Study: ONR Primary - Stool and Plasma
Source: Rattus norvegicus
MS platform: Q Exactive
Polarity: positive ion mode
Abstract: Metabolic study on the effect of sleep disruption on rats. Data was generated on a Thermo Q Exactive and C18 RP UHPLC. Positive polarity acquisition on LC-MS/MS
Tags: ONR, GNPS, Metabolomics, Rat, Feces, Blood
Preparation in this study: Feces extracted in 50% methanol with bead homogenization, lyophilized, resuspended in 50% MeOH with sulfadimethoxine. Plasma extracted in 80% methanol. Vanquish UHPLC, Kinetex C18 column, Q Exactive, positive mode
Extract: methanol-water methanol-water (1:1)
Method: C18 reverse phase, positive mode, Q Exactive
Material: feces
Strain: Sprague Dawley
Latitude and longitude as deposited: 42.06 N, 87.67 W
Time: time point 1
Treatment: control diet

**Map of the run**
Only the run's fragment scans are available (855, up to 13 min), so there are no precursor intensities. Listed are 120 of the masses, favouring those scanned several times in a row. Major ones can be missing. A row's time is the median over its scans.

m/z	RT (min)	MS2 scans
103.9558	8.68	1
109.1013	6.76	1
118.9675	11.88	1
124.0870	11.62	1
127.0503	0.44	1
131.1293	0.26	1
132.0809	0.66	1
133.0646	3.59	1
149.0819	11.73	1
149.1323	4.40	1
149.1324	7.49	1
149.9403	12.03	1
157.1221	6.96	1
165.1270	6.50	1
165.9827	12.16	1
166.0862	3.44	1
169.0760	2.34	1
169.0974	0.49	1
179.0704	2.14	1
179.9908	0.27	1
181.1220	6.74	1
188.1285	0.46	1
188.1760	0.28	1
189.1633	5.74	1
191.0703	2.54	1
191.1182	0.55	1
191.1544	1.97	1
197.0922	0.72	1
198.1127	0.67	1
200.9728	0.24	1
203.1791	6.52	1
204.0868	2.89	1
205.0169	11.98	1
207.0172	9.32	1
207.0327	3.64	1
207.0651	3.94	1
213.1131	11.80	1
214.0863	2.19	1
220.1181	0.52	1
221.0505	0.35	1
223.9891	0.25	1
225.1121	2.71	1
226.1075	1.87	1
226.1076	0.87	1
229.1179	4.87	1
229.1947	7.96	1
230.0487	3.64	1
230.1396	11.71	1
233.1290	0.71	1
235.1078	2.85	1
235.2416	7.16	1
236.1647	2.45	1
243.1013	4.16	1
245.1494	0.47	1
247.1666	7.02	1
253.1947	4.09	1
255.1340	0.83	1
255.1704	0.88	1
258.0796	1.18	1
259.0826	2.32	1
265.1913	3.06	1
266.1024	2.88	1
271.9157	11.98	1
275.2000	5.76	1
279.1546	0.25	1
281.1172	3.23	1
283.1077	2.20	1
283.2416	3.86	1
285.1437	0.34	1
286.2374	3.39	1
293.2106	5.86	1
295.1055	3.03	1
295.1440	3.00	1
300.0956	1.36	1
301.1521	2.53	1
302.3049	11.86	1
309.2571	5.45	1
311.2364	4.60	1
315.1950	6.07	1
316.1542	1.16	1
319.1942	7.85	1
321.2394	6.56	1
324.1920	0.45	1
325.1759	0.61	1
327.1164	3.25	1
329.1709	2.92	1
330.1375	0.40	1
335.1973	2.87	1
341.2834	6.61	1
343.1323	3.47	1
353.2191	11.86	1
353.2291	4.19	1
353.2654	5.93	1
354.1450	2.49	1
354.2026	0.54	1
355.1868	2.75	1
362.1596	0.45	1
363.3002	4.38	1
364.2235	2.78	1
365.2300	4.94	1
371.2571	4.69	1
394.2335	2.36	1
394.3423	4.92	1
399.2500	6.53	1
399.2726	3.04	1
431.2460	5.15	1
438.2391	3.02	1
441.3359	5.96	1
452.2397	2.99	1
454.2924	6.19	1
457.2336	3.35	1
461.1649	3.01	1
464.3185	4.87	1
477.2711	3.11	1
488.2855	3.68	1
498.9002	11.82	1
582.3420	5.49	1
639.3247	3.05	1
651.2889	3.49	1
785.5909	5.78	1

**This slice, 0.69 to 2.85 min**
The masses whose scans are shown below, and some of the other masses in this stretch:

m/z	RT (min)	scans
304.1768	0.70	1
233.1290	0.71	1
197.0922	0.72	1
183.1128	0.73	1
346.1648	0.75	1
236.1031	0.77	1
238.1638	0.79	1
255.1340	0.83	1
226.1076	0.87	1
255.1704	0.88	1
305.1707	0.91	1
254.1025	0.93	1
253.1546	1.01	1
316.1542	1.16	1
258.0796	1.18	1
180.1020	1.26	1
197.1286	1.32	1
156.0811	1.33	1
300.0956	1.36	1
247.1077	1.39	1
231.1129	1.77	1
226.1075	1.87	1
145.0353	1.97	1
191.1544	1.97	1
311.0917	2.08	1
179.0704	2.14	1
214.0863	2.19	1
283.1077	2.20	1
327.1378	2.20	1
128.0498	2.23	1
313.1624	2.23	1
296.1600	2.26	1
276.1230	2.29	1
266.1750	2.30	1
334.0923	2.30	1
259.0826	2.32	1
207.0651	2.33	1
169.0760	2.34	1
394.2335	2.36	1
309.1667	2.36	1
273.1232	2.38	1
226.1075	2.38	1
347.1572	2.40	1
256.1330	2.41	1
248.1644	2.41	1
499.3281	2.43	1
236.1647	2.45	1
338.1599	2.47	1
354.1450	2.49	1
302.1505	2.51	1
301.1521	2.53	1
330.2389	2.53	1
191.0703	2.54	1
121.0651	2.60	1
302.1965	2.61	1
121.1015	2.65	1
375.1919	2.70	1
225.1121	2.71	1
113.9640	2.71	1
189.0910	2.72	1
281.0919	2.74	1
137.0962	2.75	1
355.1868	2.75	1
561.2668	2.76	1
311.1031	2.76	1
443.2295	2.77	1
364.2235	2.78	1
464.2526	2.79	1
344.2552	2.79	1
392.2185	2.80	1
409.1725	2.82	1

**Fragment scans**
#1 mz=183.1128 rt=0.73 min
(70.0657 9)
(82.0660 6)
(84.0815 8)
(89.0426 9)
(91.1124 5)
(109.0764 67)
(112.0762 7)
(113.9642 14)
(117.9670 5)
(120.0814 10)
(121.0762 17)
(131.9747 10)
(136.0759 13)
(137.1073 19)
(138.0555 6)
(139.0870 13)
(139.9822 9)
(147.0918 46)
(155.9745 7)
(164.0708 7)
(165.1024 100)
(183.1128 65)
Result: Composition C9H15N2O2+; not identified further. Estimated probability 0.97.
Fragment ions: m/z 183.1128 C9H15N2O2+ precursor; m/z 165.1024 C9H13N2O+ loss of H2O; m/z 147.0918 C9H11N2+ loss of 2 H2O; m/z 139.0870 C7H11N2O+ loss of C2H4O; m/z 138.0555 C7H8NO2+ loss of C2H7N; m/z 137.1073 C8H13N2+ loss of CH2O2; m/z 136.0759 C8H10NO+ loss of CH5NO; m/z 121.0762 C7H9N2+ loss of C2H6O2; m/z 120.0814 C8H10N+ loss of CH5NO2; m/z 112.0762 C6H10NO+ loss of C3H5NO; m/z 109.0764 C6H9N2+ loss of C3H6O2; m/z 84.0815 C5H10N+ loss of C4H5NO2; m/z 82.0660 C5H8N+ loss of C4H7NO2; m/z 70.0657 C4H8N+ loss of C5H7NO2

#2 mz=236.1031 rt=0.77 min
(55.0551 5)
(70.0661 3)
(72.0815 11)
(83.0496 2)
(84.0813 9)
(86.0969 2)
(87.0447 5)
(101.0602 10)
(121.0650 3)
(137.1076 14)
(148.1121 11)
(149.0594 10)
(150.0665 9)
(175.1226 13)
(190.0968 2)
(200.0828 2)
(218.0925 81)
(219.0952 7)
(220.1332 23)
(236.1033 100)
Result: Ion formula probably C11H14N3O3+. Estimated probability 0.63.
Fragment ions: m/z 236.1033 C11H14N3O3+ precursor; m/z 218.0925 C11H12N3O2+ loss of H2O; m/z 150.0665 C7H8N3O+ loss of C4H6O2; m/z 149.0594 C9H9O2+ loss of C2H5N3O; m/z 148.1121 C10H14N+ loss of CN2O3; m/z 137.1076 C8H13N2+ loss of C3HNO3; m/z 101.0602 C5H9O2+ loss of C6H5N3O; m/z 87.0447 C4H7O2+ loss of C7H7N3O; m/z 84.0813 C5H10N+ loss of C6H4N2O3; m/z 72.0815 C4H10N+ loss of C7H4N2O3; m/z 55.0551 C4H7+ loss of C7H7N3O3
Structure candidates for C11H13N3O3 [M+H]+, most likely first: 4-[(2-oxo-1,3-dihydrobenzimidazol-5-yl)amino]butanoic acid, O=C(O)CCCNc1ccc2[nH]c(=O)[nH]c2c1, p=0.11; other, p=0.89

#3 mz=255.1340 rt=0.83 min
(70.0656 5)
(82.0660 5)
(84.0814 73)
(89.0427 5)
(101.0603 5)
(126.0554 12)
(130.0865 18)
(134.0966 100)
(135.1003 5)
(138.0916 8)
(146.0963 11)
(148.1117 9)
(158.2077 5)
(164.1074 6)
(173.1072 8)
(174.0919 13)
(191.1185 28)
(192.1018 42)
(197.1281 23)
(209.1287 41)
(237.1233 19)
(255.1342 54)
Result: Likely formula C12H18N2O4 ([M+H]+, ion C12H19N2O4+). Estimated probability 0.98.
Fragment ions: m/z 255.1342 C12H19N2O4+ precursor; m/z 237.1233 C12H17N2O3+ loss of H2O; m/z 209.1287 C11H17N2O2+ loss of CH2O2; m/z 197.1281 C10H17N2O2+ loss of C2H2O2; m/z 192.1018 C11H14NO2+ loss of CH5NO2; m/z 191.1185 C11H15N2O+ loss of CH2O2 + H2O; m/z 174.0919 C11H12NO+; m/z 173.1072 C11H13N2+; m/z 164.1074 C10H14NO+ loss of C2H5NO3; m/z 148.1117 C10H14N+ loss of C2H5NO4; m/z 146.0963 C10H12N+ loss of C2H7NO4; m/z 138.0916 C8H12NO+ loss of C4H7NO3; m/z 134.0966 C9H12N+ loss of C3H7NO4; m/z 130.0865 C6H12NO2+ loss of C6H7NO2; m/z 126.0554 C6H8NO2+ loss of C6H11NO2; m/z 101.0603 C5H9O2+ loss of C7H10N2O2; m/z 84.0814 C5H10N+ loss of C7H9NO4; m/z 82.0660 C5H8N+ loss of C7H11NO4; m/z 70.0656 C4H8N+ loss of C8H11NO4
Structure candidates for C12H18N2O4 [M+H]+, most likely first: pyrraline, NC(CCCCn1c(C=O)ccc1CO)C(=O)O, p=0.09; NC(CCCCn1cccc1C(=O)CO)C(=O)O (in silico), p=0.05; other, p=0.86

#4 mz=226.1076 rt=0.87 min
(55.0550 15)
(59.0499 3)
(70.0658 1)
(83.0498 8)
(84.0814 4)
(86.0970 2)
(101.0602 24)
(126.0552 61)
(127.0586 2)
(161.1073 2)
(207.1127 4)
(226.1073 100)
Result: Likely formula C11H15NO4 ([M+H]+, ion C11H16NO4+). Estimated probability 0.94.
Fragment ions: m/z 226.1073 C11H16NO4+ precursor; m/z 126.0552 C6H8NO2+ loss of C5H8O2; m/z 101.0602 C5H9O2+ loss of C6H7NO2; m/z 84.0814 C5H10N+ loss of C6H6O4; m/z 83.0498 C5H7O+ loss of C6H9NO3; m/z 59.0499 C3H7O+ loss of C8H9NO3; m/z 55.0550 C4H7+ loss of C7H9NO4
Structure candidates for C11H15NO4 [M+H]+, most likely first: 5-(3-hydroxy-2-methyl-4-oxo-1-pyridinyl)pentanoic acid, Cc1c(O)c(=O)ccn1CCCCC(=O)O, p=0.17; Cc1cc(O)cc(=O)n1CCCCC(=O)O (in silico), p=0.06; other, p=0.77

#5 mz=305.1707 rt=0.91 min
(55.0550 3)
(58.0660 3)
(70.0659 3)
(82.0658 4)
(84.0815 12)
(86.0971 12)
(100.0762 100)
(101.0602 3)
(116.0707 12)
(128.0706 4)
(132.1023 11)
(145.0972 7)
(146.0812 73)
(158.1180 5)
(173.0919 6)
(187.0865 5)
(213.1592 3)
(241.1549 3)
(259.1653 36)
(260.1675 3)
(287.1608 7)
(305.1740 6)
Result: Likely formula C13H24N2O6 ([M+H]+, ion C13H25N2O6+). Estimated probability 0.99. Likely class: Carboxylic acids and derivatives.
Fragment ions: m/z 305.1740 C13H25N2O6+ precursor; m/z 287.1608 C13H23N2O5+ loss of H2O; m/z 259.1653 C12H23N2O4+ loss of CH2O2; m/z 187.0865 C11H11N2O+; m/z 173.0919 C7H13N2O3+ loss of C6H12O3; m/z 158.1180 C8H16NO2+ loss of C5H9NO4; m/z 146.0812 C6H12NO3+ loss of C7H13NO3; m/z 145.0972 C6H13N2O2+ loss of C7H12O4; m/z 132.1023 C6H14NO2+ loss of C7H11NO4; m/z 128.0706 C6H10NO2+ loss of C7H15NO4; m/z 116.0707 C5H10NO2+ loss of C8H15NO4; m/z 100.0762 C5H10NO+; m/z 86.0971 C5H12N+; m/z 84.0815 C5H10N+; m/z 82.0658 C5H8N+
Structure candidates for C13H24N2O6 [M+H]+, most likely first: CCC(C)C(NC(=O)C(NC(C)C(=O)O)C(C)O)C(=O)O (in silico), p=0.05; CCC(C)C(NC(=O)C(C)NC(C(=O)O)C(C)O)C(=O)O (in silico), p=0.05; other, p=0.90

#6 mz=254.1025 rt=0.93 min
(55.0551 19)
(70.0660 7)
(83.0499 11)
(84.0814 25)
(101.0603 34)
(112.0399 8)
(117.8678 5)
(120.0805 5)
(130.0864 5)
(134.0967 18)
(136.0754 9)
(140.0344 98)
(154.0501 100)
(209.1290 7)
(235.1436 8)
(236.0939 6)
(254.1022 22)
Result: Composition C12H16NO5+; not identified further. Estimated probability 0.99.
Fragment ions: m/z 254.1022 C12H16NO5+ precursor; m/z 154.0501 C7H8NO3+ loss of C5H8O2; m/z 140.0344 C6H6NO3+ loss of C6H10O2; m/z 136.0754 C8H10NO+ loss of C4H6O4; m/z 134.0967 C9H12N+ loss of C3H4O5; m/z 130.0864 C6H12NO2+ loss of C6H4O3; m/z 120.0805 C8H10N+ loss of C4H6O5; m/z 112.0399 C5H6NO2+ loss of C7H10O3; m/z 101.0603 C5H9O2+ loss of C7H7NO3; m/z 84.0814 C5H10N+ loss of C7H6O5; m/z 83.0499 C5H7O+ loss of C7H9NO4; m/z 70.0660 C4H8N+ loss of C8H8O5; m/z 55.0551 C4H7+ loss of C8H9NO5

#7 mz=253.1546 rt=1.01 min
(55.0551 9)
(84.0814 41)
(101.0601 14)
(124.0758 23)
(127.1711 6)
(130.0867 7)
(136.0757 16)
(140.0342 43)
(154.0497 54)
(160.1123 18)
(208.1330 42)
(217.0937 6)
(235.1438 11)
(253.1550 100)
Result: Ion formula probably C13H21N2O3+. Estimated probability 0.57.
Fragment ions: m/z 253.1550 C13H21N2O3+ precursor; m/z 235.1438 C13H19N2O2+ loss of H2O; m/z 208.1330 C12H18NO2+ loss of CH3NO; m/z 160.1123 C11H14N+ loss of C2H7NO3; m/z 154.0497 C7H8NO3+ loss of C6H13N; m/z 140.0342 C6H6NO3+ loss of C7H15N; m/z 136.0757 C8H10NO+ loss of C5H11NO2; m/z 130.0867 C6H12NO2+ loss of C7H9NO; m/z 124.0758 C7H10NO+ loss of C6H11NO2; m/z 101.0601 C5H9O2+ loss of C8H12N2O; m/z 84.0814 C5H10N+ loss of C8H11NO3; m/z 55.0551 C4H7+ loss of C9H14N2O3

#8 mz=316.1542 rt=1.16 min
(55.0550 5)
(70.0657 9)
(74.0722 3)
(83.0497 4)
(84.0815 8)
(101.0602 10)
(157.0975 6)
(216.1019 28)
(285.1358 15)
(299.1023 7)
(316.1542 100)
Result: Composition C18H22NO4+; not identified further. Estimated probability 0.98.
Fragment ions: m/z 316.1542 C18H22NO4+ precursor; m/z 285.1358 C17H19NO3+•; m/z 216.1019 C13H14NO2+ loss of C5H8O2; m/z 101.0602 C5H9O2+; m/z 84.0815 C5H10N+; m/z 83.0497 C5H7O+; m/z 70.0657 C4H8N+; m/z 55.0550 C4H7+

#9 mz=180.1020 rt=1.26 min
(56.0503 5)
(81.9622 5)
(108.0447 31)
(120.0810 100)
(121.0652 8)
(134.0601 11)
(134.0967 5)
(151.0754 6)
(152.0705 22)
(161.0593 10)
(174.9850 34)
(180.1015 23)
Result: Likely formula C10H13NO2 ([M+H]+, ion C10H14NO2+). Estimated probability 0.93.
Fragment ions: m/z 180.1015 C10H14NO2+ precursor; m/z 152.0705 C8H10NO2+ loss of C2H4; m/z 151.0754 C9H11O2+ loss of CH3N; m/z 134.0967 C9H12N+ loss of CH2O2; m/z 134.0601 C8H8NO+ loss of C2H6O; m/z 121.0652 C8H9O+ loss of C2H5NO; m/z 120.0810 C8H10N+ loss of C2H4O2; m/z 108.0447 C6H6NO+ loss of C4H8O; m/z 56.0503 C3H6N+ loss of C7H8O2
Structure candidates for C10H13NO2 [M+H]+, most likely first: N-[4-(2-hydroxyethyl)phenyl]acetamide, CC(=O)Nc1ccc(CCO)cc1, p=0.06; Methyl l-phenylalaninate, COC(=O)C(N)Cc1ccccc1, p=0.04; other, p=0.90

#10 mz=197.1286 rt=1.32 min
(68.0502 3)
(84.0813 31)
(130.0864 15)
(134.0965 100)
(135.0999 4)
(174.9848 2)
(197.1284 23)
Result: Composition C10H17N2O2+; not identified further. Estimated probability 1.00. Likely class: Carboxylic acids and derivatives.
Fragment ions: m/z 197.1284 C10H17N2O2+ precursor; m/z 134.0965 C9H12N+ loss of CH5NO2; m/z 130.0864 C6H12NO2+ loss of C4H5N; m/z 84.0813 C5H10N+ loss of C5H7NO2

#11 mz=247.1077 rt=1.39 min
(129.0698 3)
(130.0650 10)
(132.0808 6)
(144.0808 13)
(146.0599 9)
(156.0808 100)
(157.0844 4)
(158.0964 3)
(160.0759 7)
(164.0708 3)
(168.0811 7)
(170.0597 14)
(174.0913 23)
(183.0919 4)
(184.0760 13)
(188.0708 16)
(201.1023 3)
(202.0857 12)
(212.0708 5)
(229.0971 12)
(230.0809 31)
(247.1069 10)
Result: Likely formula C13H14N2O3 ([M+H]+, ion C13H15N2O3+). Estimated probability 0.95.
Fragment ions: m/z 247.1069 C13H15N2O3+ precursor; m/z 230.0809 C13H12NO3+ loss of NH3; m/z 229.0971 C13H13N2O2+ loss of H2O; m/z 212.0708 C13H10NO2+ loss of H2O + NH3; m/z 202.0857 C12H12NO2+ loss of CH3NO; m/z 188.0708 C11H10NO2+ loss of C2H5NO; m/z 184.0760 C12H10NO+ loss of CH5NO2; m/z 183.0919 C12H11N2+ loss of CH2O2 + H2O; m/z 174.0913 C11H12NO+ loss of C2H3NO2; m/z 170.0597 C11H8NO+ loss of C2H7NO2; m/z 168.0811 C12H10N+ loss of CH5NO3; m/z 160.0759 C10H10NO+ loss of C3H5NO2; m/z 156.0808 C11H10N+ loss of C2H5NO3; m/z 146.0599 C9H8NO+ loss of C4H7NO2; m/z 144.0808 C10H10N+ loss of C3H5NO3; m/z 132.0808 C9H10N+ loss of C4H5NO3; m/z 130.0650 C9H8N+ loss of C4H7NO3
Structure candidates for C13H14N2O3 [M+H]+, most likely first: O=C(O)C1Cc2c([nH]c3ccccc23)C(CO)N1, p=0.43; 2-amino-5-(1H-indol-3-yl)-4-oxopentanoic acid, NC(CC(=O)Cc1c[nH]c2ccccc12)C(=O)O, p=0.04; other, p=0.53

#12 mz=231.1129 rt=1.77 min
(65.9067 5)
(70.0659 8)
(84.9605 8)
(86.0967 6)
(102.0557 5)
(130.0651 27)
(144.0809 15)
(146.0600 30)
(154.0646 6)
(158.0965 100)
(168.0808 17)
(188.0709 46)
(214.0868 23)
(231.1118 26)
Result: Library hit: Tetrahydroharman-3-carboxylic acid; C13H14N2O2; [M+H]+; CC1NC(C(=O)O)Cc2c1[nH]c1ccccc21. Class: Alkaloids and derivatives > Harmala alkaloids.
Fragment ions: m/z 231.1118 C13H15N2O2+ precursor; m/z 214.0868 C13H12NO2+ loss of NH3; m/z 188.0709 C11H10NO2+ loss of C2H5N; m/z 168.0808 C12H10N+ loss of CH5NO2; m/z 158.0965 C11H12N+ loss of C2H3NO2; m/z 154.0646 C11H8N+ loss of C2H7NO2; m/z 146.0600 C9H8NO+ loss of C4H7NO; m/z 144.0809 C10H10N+ loss of C3H5NO2; m/z 130.0651 C9H8N+ indolylmethyl (quinolinium); m/z 102.0557 C4H8NO2+ loss of C9H7N

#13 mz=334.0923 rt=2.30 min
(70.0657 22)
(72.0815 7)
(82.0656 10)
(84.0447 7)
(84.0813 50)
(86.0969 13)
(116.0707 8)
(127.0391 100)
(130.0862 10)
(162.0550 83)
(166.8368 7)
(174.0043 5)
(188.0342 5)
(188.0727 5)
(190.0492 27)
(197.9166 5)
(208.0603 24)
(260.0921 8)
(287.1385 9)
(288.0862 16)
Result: Formula C16H15NO7 ([M+H]+), rings plus double bonds: 10. No structure assigned.
Fragment ions: m/z 288.0862 C15H14NO5+ loss of CH2O2; m/z 260.0921 C14H14NO4+ loss of C2H2O3; m/z 208.0603 C10H10NO4+ loss of C6H6O3; m/z 188.0342 C10H6NO3+ loss of C6H10O4; m/z 174.0043 C5H4NO6+ loss of C11H12O; m/z 162.0550 C9H8NO2+ loss of C7H8O5; m/z 127.0391 C6H7O3+; m/z 116.0707 C5H10NO2+; m/z 84.0813 C5H10N+; m/z 84.0447 C4H6NO+; m/z 82.0656 C5H8N+; m/z 72.0815 C4H10N+; m/z 70.0657 C4H8N+

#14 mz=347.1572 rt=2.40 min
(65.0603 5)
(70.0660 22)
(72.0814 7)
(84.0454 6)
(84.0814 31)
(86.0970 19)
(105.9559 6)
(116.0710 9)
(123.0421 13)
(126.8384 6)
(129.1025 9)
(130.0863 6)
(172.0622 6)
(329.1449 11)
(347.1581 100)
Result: Composition C16H24N2NaO5+; not identified further. This ion alone may not settle the call. Estimated probability 0.91.
Fragment ions: m/z 347.1581 C16H24N2NaO5+ precursor; m/z 130.0863 C6H12NO2+; m/z 129.1025 C6H13N2O+; m/z 123.0421 C5H8NaO2+; m/z 116.0710 C5H10NO2+; m/z 86.0970 C5H12N+; m/z 84.0814 C5H10N+; m/z 84.0454 C4H6NO+; m/z 72.0814 C4H10N+; m/z 70.0660 C4H8N+

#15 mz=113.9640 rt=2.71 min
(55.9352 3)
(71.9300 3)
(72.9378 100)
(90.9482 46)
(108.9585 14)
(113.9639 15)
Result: Probably not a sample metabolite as such: iron adduct ion, FeC2H4NO+. Estimated probability 0.97.

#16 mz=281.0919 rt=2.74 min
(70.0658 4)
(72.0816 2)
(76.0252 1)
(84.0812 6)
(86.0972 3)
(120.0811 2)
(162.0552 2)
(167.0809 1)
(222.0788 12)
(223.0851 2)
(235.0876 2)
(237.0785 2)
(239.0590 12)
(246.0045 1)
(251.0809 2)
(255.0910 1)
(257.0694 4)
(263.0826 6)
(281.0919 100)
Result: Likely formula C16H12N2O3 ([M+H]+, ion C16H13N2O3+). Estimated probability 0.85.
Fragment ions: m/z 281.0919 C16H13N2O3+ precursor; m/z 263.0826 C16H11N2O2+ loss of H2O; m/z 251.0809 C15H11N2O2+ loss of CH2O; m/z 239.0590 C14H9NO3+•; m/z 237.0785 C15H11NO2+•; m/z 235.0876 C15H11N2O+ loss of CH2O2; m/z 222.0788 C14H10N2O+•; m/z 162.0552 C9H8NO2+ loss of C7H5NO

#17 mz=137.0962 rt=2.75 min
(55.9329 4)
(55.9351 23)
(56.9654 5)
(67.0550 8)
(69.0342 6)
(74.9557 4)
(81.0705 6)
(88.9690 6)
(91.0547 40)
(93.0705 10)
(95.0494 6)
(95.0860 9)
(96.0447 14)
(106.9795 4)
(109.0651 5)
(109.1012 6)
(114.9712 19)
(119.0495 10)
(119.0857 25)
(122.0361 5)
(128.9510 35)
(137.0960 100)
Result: Composition C9H13O+; not identified further.

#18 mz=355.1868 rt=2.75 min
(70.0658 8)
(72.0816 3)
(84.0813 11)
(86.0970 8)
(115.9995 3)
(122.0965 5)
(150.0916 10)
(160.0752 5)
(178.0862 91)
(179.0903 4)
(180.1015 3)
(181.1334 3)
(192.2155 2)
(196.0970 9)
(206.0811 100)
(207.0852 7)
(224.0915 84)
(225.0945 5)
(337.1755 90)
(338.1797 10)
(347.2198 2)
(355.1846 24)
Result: Ion formula probably C17H27N2O6+. Estimated probability 0.54.
Fragment ions: m/z 355.1846 C17H27N2O6+ precursor; m/z 337.1755 C17H25N2O5+ loss of H2O; m/z 224.0915 C11H14NO4+ loss of C6H13NO2; m/z 206.0811 C11H12NO3+ loss of C6H15NO3; m/z 196.0970 C10H14NO3+ loss of C7H13NO3; m/z 178.0862 C10H12NO2+ loss of C7H15NO4; m/z 160.0752 C10H10NO+ loss of C7H17NO5; m/z 150.0916 C9H12NO+; m/z 122.0965 C8H12N+; m/z 86.0970 C5H12N+; m/z 84.0813 C5H10N+; m/z 70.0658 C4H8N+

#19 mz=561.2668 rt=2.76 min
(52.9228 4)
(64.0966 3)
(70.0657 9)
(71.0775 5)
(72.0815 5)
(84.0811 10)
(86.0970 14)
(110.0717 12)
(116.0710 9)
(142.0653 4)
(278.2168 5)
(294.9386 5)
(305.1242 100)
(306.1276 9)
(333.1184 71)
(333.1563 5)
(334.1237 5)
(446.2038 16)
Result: Small ions: 116.0710 C5H10NO2+, 110.0717 C5H8N3+, 86.0970 C5H12N+, 84.0811 C5H10N+, 72.0815 C4H10N+, 70.0657 C4H8N+.

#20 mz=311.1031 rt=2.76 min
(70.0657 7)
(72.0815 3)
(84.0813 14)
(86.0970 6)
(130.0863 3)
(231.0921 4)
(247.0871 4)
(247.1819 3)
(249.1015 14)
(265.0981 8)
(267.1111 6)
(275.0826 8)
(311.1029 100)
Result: Precursor loses 2 H2O to 275.0826, CH2O2 to 265.0981, CH2O2 + H2O to 247.0871. Small ions: 130.0863 C6H12NO2+, 86.0970 C5H12N+, 84.0813 C5H10N+, 72.0815 C4H10N+, 70.0657 C4H8N+.

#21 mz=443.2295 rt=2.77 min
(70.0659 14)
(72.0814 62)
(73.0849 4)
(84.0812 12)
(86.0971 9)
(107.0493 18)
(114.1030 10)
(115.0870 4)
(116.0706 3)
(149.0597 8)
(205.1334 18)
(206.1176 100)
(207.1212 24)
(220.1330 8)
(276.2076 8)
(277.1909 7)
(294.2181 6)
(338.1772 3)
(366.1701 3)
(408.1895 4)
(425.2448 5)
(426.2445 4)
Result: Small ions: 114.1030 C5H12N3+, 107.0493 C7H7O+, 86.0971 C5H12N+, 84.0812 C5H10N+, 72.0814 C4H10N+, 70.0659 C4H8N+.

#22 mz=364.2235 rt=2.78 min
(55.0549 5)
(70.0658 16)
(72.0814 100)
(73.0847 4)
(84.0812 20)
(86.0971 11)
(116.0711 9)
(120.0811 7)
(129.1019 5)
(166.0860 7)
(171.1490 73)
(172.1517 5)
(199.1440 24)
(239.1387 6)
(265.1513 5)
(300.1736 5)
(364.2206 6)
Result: Likely Val-Val-Phe, CC(C)C(N)C(=O)NC(C(=O)NC(Cc1ccccc1)C(=O)O)C(C)C or a close isomer (C19H29N3O4, [M+H]+). Estimated probability 0.75. Likely class: Polypeptides.
Fragment ions: m/z 364.2206 C19H30N3O4+ precursor; m/z 239.1387 C12H19N2O3+ loss of C7H11NO; m/z 199.1440 C10H19N2O2+ loss of C9H11NO2; m/z 171.1490 C9H19N2O+ loss of C10H11NO3; m/z 166.0860 C9H12NO2+ loss of C10H18N2O2; m/z 129.1019 C6H13N2O+; m/z 120.0811 C8H10N+; m/z 116.0711 C5H10NO2+; m/z 86.0971 C5H12N+; m/z 84.0812 C5H10N+; m/z 72.0814 C4H10N+; m/z 70.0658 C4H8N+; m/z 55.0549 C4H7+

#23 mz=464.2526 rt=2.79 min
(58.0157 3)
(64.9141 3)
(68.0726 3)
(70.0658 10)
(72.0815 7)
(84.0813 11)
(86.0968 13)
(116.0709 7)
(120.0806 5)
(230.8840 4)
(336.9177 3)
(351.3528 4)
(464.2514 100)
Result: Ion formula probably C25H35N3NaO4+. This ion alone may not settle the call. Estimated probability 0.51.
Fragment ions: m/z 464.2514 C25H35N3NaO4+ precursor; m/z 120.0806 C8H10N+; m/z 116.0709 C5H10NO2+; m/z 86.0968 C5H12N+; m/z 84.0813 C5H10N+; m/z 72.0815 C4H10N+; m/z 70.0658 C4H8N+

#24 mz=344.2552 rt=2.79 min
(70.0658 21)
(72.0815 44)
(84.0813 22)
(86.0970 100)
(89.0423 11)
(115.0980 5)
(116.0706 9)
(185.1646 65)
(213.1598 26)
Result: Likely formula C17H33N3O4 ([M+H]+, ion C17H34N3O4+). Estimated probability 0.96. Likely class: Polypeptides.
Fragment ions: m/z 213.1598 C11H21N2O2+ loss of C6H13NO2; m/z 185.1646 C10H21N2O+ loss of C7H13NO3; m/z 116.0706 C5H10NO2+; m/z 86.0970 C5H12N+; m/z 84.0813 C5H10N+; m/z 72.0815 C4H10N+; m/z 70.0658 C4H8N+
Structure candidates for C17H33N3O4 [M+H]+, most likely first: Val-Ile-Ile, CCC(C)C(NC(=O)C(NC(=O)C(N)C(C)C)C(C)CC)C(=O)O, p=0.06; Val-Ile-Leu, CCC(C)C(NC(=O)C(N)C(C)C)C(=O)NC(CC(C)C)C(=O)O, p=0.04; Val-Leu-Ile, CCC(C)C(NC(=O)C(CC(C)C)NC(=O)C(N)C(C)C)C(=O)O, p=0.03; other, p=0.87

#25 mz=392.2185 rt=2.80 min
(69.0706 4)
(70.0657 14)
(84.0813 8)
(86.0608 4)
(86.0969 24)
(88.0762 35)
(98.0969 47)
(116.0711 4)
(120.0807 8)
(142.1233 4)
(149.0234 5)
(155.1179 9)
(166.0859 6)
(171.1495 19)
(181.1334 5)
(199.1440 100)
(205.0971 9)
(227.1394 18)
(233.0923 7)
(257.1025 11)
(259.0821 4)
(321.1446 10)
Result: Ion formula probably C20H30N3O5+. Estimated probability 0.62.
Fragment ions: m/z 321.1446 C16H21N2O5+ loss of C4H9N; m/z 233.0923 C12H13N2O3+ loss of C8H17NO2; m/z 227.1394 C11H19N2O3+ loss of C9H11NO2; m/z 205.0971 C11H13N2O2+ loss of C9H17NO3; m/z 199.1440 C10H19N2O2+ loss of C10H11NO3; m/z 181.1334 C10H17N2O+; m/z 171.1495 C9H19N2O+; m/z 166.0859 C9H12NO2+; m/z 155.1179 C8H15N2O+; m/z 149.0234 C8H5O3+; m/z 142.1233 C8H16NO+; m/z 120.0807 C8H10N+; m/z 116.0711 C5H10NO2+; m/z 98.0969 C6H12N+; m/z 88.0762 C4H10NO+; m/z 86.0969 C5H12N+; m/z 86.0608 C4H8NO+; m/z 84.0813 C5H10N+; m/z 70.0657 C4H8N+; m/z 69.0706 C5H9+

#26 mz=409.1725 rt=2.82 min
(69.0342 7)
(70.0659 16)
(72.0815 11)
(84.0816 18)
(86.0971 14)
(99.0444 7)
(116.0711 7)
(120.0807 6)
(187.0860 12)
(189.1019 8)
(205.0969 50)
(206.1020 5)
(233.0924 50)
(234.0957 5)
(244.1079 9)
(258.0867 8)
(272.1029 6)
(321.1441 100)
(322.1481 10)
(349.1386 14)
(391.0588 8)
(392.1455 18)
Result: Formula candidates: C18H25N4O7+, score 0.24. Small ions: 120.0807 C8H10N+, 116.0711 C5H10NO2+, 99.0444 C5H7O2+, 86.0971 C5H12N+, 84.0816 C5H10N+, 72.0815 C4H10N+, 70.0659 C4H8N+, 69.0342 C4H5O+.

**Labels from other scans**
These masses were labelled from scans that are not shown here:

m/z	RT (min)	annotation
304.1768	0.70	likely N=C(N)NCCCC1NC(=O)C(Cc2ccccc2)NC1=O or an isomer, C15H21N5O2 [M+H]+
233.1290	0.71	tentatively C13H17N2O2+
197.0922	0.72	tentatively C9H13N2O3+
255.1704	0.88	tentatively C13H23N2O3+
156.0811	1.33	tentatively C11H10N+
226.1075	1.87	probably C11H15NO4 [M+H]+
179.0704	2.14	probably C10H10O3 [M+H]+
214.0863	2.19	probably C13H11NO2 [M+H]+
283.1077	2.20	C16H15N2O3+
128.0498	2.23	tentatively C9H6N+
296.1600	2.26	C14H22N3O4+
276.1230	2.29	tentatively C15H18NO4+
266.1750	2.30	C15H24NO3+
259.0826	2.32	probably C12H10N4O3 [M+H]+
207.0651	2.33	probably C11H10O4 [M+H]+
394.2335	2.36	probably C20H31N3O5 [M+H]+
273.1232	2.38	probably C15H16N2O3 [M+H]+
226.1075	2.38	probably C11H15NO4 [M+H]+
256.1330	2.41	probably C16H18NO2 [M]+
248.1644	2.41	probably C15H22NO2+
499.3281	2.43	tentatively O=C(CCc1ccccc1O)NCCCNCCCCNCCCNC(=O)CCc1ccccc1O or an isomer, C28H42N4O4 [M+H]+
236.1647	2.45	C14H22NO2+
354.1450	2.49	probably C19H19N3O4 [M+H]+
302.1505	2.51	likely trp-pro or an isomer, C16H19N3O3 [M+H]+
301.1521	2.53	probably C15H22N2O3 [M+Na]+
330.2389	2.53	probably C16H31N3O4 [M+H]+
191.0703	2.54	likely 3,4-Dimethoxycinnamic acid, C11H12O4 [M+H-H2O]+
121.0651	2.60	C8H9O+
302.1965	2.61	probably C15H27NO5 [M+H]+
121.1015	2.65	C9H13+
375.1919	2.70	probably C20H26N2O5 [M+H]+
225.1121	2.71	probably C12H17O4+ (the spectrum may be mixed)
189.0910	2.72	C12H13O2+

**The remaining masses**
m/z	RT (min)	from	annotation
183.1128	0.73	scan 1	C9H15N2O2+
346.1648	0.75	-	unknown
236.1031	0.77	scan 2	tentatively C11H14N3O3+
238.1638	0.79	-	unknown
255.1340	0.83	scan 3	probably C12H18N2O4 [M+H]+
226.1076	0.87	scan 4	probably C11H15NO4 [M+H]+
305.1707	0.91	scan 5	probably C13H24N2O6 [M+H]+
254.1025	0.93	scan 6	C12H16NO5+
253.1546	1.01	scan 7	tentatively C13H21N2O3+
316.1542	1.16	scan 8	C18H22NO4+
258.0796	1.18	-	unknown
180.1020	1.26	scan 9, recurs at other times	probably C10H13NO2 [M+H]+ (perhaps background, or a peak's tail)
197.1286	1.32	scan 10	C10H17N2O2+
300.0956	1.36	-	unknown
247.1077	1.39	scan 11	probably C13H14N2O3 [M+H]+
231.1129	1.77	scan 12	putatively Tetrahydroharman-3-carboxylic acid, C13H14N2O2 [M+H]+
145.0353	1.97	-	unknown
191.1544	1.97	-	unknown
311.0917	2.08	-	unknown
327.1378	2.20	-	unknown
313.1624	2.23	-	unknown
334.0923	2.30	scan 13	probably C16H15NO7 [M+H]+
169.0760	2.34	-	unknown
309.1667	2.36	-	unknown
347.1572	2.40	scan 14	probably C16H24N2NaO5+
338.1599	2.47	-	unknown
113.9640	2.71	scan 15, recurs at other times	probably an iron adduct ion (perhaps background, or a peak's tail)
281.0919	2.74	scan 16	probably C16H12N2O3 [M+H]+
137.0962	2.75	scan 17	probably C9H13O+
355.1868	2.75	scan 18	tentatively C17H27N2O6+
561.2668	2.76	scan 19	unknown
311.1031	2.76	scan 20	unknown
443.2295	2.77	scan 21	unknown
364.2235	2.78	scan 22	likely Val-Val-Phe or an isomer, C19H29N3O4 [M+H]+
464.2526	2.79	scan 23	tentatively C25H35N3NaO4+
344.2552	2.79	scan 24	probably C17H33N3O4 [M+H]+
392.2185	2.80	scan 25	tentatively C20H30N3O5+
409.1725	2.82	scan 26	unknown